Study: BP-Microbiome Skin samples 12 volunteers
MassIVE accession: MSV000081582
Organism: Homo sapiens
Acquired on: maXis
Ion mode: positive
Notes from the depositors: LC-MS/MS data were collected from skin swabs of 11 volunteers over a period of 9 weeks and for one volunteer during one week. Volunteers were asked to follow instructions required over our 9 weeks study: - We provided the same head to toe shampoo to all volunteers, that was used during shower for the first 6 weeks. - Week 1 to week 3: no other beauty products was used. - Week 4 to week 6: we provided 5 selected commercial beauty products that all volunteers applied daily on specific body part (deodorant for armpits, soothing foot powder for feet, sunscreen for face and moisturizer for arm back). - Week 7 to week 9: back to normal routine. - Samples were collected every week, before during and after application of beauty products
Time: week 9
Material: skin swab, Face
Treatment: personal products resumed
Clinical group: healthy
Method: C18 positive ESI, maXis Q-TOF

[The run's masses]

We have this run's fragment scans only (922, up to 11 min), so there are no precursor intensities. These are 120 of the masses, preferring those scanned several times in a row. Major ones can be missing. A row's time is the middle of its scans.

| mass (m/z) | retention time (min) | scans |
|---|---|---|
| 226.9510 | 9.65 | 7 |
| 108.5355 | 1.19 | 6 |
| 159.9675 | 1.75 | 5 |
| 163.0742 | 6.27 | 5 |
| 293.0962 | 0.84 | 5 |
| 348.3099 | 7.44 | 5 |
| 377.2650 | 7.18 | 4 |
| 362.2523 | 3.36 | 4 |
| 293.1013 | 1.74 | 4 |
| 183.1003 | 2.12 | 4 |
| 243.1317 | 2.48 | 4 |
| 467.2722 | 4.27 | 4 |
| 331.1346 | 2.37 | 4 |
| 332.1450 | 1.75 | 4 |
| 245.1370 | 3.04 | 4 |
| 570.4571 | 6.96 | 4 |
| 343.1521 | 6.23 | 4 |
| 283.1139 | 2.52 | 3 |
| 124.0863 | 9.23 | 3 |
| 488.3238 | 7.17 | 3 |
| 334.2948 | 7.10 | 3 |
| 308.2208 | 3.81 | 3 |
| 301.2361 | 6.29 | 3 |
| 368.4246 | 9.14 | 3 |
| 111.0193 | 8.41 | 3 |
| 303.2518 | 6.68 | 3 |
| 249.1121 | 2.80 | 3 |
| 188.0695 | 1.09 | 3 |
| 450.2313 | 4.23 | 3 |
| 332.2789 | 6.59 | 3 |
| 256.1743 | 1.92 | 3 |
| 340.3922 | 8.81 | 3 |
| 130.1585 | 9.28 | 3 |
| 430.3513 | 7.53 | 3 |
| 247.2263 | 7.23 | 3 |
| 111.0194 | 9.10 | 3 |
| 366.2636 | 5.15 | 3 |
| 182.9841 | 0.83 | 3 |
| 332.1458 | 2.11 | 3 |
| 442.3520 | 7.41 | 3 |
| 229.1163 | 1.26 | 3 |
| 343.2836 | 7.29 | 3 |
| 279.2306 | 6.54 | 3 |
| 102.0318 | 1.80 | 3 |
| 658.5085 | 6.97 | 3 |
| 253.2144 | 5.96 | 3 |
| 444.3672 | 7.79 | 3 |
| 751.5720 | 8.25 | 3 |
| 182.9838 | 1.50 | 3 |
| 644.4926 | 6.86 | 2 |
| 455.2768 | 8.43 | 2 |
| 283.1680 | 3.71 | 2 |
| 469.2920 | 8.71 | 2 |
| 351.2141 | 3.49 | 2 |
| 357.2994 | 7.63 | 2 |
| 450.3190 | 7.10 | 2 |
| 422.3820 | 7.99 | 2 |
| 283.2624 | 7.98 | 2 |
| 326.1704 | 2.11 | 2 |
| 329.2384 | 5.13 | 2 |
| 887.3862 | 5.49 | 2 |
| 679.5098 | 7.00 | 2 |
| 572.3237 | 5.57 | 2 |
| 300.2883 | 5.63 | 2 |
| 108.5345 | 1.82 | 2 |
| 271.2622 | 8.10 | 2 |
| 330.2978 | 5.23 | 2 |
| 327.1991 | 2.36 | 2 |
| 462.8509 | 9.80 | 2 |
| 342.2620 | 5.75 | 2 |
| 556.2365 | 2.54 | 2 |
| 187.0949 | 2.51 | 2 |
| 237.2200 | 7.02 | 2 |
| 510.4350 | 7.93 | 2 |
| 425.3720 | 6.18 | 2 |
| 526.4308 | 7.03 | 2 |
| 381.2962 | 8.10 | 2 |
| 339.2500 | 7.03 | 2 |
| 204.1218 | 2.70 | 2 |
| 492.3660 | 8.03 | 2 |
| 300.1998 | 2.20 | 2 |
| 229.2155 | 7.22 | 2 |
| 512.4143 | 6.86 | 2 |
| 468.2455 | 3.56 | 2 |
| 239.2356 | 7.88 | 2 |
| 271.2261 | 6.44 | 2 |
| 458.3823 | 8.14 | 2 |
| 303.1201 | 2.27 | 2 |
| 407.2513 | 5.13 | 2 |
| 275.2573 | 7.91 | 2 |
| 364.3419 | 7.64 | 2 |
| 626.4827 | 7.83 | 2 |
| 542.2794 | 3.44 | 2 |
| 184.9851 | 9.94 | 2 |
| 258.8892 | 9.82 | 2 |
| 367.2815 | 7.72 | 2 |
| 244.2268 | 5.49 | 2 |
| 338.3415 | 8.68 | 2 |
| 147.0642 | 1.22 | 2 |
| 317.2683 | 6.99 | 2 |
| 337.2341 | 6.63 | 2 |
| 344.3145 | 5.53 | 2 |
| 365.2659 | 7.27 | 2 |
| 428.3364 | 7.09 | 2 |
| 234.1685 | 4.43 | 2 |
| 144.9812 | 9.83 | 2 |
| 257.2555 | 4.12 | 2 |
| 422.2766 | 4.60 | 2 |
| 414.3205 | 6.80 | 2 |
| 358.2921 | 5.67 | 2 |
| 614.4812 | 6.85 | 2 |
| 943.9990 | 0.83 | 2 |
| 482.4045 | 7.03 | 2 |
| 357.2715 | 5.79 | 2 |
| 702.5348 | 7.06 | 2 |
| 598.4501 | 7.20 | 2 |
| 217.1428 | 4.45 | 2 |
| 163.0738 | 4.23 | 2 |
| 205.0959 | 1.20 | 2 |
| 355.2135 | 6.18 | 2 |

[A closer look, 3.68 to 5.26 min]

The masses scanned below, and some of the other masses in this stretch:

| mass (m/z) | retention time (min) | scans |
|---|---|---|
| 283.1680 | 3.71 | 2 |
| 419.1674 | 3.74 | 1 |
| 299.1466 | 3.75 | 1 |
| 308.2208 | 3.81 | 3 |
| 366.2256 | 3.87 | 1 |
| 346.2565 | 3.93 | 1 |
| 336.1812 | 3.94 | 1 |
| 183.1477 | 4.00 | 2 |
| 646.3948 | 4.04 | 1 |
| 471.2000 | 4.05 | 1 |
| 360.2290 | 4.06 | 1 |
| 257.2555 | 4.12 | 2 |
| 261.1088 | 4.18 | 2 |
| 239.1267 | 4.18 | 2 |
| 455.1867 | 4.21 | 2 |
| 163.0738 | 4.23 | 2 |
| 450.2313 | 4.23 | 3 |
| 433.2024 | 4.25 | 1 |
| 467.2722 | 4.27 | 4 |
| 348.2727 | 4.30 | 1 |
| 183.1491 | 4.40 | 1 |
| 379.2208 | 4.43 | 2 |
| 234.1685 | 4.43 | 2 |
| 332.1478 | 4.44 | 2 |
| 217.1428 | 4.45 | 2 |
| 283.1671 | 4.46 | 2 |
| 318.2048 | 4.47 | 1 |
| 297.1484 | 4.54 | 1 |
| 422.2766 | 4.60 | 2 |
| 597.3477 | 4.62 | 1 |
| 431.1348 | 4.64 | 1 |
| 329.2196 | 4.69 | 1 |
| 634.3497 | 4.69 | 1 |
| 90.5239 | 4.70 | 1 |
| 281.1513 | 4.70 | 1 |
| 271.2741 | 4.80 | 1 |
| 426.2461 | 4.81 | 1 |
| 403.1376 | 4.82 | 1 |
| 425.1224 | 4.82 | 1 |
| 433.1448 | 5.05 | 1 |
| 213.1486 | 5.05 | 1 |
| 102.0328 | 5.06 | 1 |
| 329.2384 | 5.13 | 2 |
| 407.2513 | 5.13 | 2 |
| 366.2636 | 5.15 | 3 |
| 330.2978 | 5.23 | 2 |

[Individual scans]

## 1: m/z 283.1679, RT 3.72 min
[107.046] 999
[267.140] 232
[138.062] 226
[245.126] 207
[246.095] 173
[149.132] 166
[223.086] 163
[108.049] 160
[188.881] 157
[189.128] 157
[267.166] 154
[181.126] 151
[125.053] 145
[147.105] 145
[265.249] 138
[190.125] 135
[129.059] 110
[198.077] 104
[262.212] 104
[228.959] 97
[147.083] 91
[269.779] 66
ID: Ion formula probably C19H23O2+. A better scan would help confirm this. Much of the strong signal is not assigned to this ion.

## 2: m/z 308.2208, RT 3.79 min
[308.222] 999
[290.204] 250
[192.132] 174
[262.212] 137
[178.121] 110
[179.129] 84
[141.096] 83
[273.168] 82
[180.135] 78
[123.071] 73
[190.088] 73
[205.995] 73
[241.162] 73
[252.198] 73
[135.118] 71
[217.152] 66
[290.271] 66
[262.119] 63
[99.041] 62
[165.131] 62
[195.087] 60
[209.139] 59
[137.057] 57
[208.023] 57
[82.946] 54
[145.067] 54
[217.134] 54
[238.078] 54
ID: Ion formula probably C18H30NO3+. A better scan would help confirm this.

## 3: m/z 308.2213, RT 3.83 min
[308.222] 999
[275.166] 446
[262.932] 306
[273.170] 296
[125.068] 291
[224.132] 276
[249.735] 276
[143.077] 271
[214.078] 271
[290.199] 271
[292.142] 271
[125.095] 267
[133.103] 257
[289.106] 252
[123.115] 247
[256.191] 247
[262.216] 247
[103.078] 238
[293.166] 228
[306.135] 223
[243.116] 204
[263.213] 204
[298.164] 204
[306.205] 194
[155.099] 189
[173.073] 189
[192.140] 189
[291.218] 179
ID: Ion formula probably C18H30NO3+. Much of the strong signal is not assigned to this ion.

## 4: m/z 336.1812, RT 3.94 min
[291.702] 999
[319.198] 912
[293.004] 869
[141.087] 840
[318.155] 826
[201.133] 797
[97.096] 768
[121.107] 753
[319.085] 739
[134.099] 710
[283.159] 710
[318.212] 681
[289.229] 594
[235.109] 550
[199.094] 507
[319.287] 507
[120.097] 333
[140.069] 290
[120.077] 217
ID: Ion formula probably C16H27NNaO5+. Another ion of the same compound would help confirm this. Much of the strong signal is not assigned to this ion.

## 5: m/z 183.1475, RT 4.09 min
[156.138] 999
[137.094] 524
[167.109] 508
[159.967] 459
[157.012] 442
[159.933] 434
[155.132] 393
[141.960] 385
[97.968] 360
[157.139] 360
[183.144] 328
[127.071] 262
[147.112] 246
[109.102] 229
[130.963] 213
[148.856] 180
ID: Ion formula C10H19N2O+; adduct and structure open. A better scan would help confirm this. Much of the strong signal is not assigned to this ion.

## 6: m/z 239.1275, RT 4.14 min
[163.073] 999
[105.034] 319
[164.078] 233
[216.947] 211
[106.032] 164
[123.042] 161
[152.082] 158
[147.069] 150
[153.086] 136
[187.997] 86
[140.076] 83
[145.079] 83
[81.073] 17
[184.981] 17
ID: Ion formula C13H19O4+; adduct and structure open. A better scan would help confirm this. Much of the strong signal is not assigned to this ion.

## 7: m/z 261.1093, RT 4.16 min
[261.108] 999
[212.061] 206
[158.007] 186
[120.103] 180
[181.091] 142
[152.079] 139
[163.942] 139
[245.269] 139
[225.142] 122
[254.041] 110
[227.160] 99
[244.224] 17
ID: Ion formula probably C13H18NaO4+. A better scan would help confirm this.

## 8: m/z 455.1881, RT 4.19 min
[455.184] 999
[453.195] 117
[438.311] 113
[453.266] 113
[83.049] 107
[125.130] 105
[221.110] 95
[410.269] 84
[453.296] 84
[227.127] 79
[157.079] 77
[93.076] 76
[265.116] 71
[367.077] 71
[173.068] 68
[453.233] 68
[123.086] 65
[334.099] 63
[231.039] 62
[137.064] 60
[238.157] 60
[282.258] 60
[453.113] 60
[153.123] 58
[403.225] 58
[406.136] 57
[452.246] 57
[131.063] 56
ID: Ion formula C20H32NaO10+; adduct and structure open. Another ion of the same compound would help confirm this.

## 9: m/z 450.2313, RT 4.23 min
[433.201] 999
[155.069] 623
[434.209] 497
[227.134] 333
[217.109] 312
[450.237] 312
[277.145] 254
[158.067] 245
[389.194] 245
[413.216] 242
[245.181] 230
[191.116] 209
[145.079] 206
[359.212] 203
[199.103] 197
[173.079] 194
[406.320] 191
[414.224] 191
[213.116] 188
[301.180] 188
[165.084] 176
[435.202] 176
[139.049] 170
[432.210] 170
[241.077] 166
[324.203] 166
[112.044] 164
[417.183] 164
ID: Ion formula probably C20H36NO10+. A better scan would help confirm this.

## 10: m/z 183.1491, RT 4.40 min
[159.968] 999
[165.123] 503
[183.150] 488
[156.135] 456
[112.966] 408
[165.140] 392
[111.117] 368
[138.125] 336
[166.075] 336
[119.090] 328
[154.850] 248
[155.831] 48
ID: Ion formula C10H19N2O+; adduct and structure open. A better scan would help confirm this. Much of the strong signal is not assigned to this ion.

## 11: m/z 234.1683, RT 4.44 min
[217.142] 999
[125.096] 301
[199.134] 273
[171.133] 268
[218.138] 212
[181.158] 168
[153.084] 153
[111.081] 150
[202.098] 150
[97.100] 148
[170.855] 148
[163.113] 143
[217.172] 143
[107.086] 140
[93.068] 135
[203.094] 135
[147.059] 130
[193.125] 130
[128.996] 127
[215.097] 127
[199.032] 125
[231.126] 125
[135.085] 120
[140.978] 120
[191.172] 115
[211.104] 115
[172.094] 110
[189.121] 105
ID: Ion formula C11H24NO4+; adduct and structure open. A better scan would help confirm this. Much of the strong signal is not assigned to this ion.

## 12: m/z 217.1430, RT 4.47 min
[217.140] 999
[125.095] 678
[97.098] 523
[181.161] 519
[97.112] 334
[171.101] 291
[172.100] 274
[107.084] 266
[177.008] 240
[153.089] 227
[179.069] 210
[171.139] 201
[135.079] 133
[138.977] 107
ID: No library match. No confident formula. Precursor loses CH2O2 to 171.139, C2H6O to 171.101.

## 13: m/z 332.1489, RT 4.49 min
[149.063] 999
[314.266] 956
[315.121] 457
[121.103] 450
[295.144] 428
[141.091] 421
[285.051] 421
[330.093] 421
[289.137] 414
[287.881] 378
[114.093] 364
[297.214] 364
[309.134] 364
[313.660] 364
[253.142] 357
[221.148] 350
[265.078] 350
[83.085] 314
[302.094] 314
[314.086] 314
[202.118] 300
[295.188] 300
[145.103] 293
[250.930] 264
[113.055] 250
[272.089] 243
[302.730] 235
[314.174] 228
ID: Ion formula probably C18H22NO5+. Much of the strong signal is not assigned to this ion.

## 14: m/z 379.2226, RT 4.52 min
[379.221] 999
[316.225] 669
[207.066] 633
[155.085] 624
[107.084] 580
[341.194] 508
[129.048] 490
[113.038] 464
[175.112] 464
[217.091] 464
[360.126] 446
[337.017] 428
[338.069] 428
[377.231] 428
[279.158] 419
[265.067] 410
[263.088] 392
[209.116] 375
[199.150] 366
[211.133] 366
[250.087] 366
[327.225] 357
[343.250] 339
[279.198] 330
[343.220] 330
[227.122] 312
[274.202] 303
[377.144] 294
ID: Ion formula probably C20H31N2O5+.

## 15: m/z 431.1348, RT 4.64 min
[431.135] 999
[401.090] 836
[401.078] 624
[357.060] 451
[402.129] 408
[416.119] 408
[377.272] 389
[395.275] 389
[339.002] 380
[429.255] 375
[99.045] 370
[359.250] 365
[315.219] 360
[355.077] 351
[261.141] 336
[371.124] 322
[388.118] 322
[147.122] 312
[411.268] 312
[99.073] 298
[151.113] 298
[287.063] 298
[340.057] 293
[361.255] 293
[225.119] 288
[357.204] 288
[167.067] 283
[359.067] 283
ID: Ion formula probably C22H23O9+. Much of the strong signal is not assigned to this ion.

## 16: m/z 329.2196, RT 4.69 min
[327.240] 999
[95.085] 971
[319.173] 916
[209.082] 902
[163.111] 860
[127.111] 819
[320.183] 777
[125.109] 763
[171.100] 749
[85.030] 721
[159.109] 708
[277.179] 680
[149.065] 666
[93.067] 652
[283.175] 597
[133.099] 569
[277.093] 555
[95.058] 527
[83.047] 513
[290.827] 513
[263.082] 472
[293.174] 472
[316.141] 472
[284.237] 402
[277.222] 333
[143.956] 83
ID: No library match. No confident formula. Precursor loses C2H6O to 283.175. By mass alone: 125.109 C7H13N2+, 95.085 C7H11+.

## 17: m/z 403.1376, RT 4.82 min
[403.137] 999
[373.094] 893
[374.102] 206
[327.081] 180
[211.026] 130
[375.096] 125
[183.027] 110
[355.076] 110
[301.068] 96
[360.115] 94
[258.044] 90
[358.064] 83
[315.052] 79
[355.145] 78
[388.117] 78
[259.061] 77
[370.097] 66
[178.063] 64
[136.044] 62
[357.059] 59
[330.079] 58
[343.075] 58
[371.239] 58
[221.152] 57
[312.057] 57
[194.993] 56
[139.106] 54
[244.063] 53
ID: [M+H]+ of C21H22O8; a weak lead is Nobiletin, COc1ccc(-c2cc(=O)c3c(OC)c(OC)c(OC)c(OC)c3o2)cc1OC or something close to it.
Chance of each structure for C21H22O8 [M+H]+:
  COc1ccc(OC)c(-c2cc(=O)c3c(OC)c(OC)c(OC)c(OC)c3o2)c1 0.10
  Nobiletin, COc1ccc(-c2cc(=O)c3c(OC)c(OC)c(OC)c(OC)c3o2)cc1OC 0.10
  other 0.80
Peak assignments:
  403.137: precursor
  373.094: C19H17O8+
  315.052: C16H11O7+
  301.068: C16H13O6+
  259.061: C14H11O5+
  183.027: C8H7O5+

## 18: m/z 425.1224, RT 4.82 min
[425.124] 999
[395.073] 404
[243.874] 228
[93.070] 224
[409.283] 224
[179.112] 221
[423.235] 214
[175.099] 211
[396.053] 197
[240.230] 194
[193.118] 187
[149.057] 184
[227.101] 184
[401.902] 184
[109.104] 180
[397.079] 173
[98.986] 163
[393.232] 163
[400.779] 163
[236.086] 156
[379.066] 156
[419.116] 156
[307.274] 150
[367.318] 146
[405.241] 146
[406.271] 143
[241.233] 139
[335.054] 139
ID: Elutes with scan 17, and the two masses fit one molecule, C21H22O8, as [M+H]+ there and [M+Na]+ here. So this ion is probably C21H22NaO8+.

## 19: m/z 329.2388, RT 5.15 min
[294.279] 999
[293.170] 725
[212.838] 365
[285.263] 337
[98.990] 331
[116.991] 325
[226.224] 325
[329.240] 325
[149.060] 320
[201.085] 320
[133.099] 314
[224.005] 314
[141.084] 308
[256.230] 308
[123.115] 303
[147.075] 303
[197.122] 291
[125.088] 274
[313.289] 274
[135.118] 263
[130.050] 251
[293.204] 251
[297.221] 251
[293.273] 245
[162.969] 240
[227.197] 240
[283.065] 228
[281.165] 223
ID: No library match. No confident formula. By mass alone: 147.075 C5H11N2O3+, 135.118 C10H15+.

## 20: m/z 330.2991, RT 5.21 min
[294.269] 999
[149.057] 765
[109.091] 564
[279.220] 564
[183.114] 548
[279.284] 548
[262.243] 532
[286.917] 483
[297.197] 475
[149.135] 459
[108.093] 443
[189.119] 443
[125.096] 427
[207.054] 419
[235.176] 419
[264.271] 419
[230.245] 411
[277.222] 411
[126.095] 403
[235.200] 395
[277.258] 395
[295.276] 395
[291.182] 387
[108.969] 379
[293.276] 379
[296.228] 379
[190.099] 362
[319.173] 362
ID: Ion formula probably C19H40NO3+. A better scan would help confirm this. Much of the strong signal is not assigned to this ion.

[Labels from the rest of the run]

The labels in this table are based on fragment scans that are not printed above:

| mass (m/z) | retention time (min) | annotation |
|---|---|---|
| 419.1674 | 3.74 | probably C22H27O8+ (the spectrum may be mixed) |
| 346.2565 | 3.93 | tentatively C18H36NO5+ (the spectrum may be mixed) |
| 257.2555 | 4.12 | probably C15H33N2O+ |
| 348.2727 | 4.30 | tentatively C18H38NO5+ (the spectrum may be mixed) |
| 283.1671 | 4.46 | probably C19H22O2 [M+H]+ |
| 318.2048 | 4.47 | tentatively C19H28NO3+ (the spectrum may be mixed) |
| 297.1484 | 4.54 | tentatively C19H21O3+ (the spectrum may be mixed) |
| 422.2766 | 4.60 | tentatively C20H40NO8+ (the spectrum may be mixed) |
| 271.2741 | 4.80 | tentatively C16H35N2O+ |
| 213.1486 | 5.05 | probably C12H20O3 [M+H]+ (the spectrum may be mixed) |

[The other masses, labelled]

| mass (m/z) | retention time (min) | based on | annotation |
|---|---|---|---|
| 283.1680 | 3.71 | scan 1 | tentatively C19H23O2+ (the spectrum may be mixed) |
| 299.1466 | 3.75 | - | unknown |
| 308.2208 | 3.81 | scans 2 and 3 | tentatively C18H30NO3+ |
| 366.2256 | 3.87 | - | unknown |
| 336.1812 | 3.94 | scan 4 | tentatively C16H27NNaO5+ (the spectrum may be mixed) |
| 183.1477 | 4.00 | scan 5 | probably C10H19N2O+ (the spectrum may be mixed) |
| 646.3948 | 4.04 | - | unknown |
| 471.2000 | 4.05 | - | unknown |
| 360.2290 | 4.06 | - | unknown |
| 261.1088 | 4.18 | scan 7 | tentatively C13H18NaO4+ |
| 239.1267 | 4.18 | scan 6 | probably C13H19O4+ (the spectrum may be mixed) |
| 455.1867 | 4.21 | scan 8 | probably C20H32NaO10+ |
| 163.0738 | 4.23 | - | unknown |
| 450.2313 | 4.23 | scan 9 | tentatively C20H36NO10+ |
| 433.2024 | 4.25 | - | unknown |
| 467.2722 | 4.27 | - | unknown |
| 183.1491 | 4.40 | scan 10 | probably C10H19N2O+ (the spectrum may be mixed) |
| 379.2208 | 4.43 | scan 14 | tentatively C20H31N2O5+ |
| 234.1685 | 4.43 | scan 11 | probably C11H24NO4+ (the spectrum may be mixed) |
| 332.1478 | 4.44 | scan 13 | tentatively C18H22NO5+ (the spectrum may be mixed) |
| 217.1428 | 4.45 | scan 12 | unknown |
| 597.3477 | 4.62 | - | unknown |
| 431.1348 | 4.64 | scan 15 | tentatively C22H23O9+ (the spectrum may be mixed) |
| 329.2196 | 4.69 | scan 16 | unknown |
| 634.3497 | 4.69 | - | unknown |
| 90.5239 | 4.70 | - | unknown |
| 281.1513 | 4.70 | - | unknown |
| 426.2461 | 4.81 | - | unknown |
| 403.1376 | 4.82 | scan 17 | tentatively Nobiletin or an isomer, C21H22O8 [M+H]+ |
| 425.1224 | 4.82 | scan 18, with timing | probably [M+Na]+ of the molecule that gives 403.1376 (tentatively Nobiletin or an isomer) |
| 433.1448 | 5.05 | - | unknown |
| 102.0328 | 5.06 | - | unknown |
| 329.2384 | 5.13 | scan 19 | unknown |
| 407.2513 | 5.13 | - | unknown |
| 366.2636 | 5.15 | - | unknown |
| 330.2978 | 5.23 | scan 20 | tentatively C19H40NO3+ (the spectrum may be mixed) |

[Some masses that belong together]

- At 4.82 min, 2 masses probably come from one molecule, tentatively Nobiletin or an isomer (C21H22O8): 403.1376 [M+H]+ and 425.1224 [M+Na]+.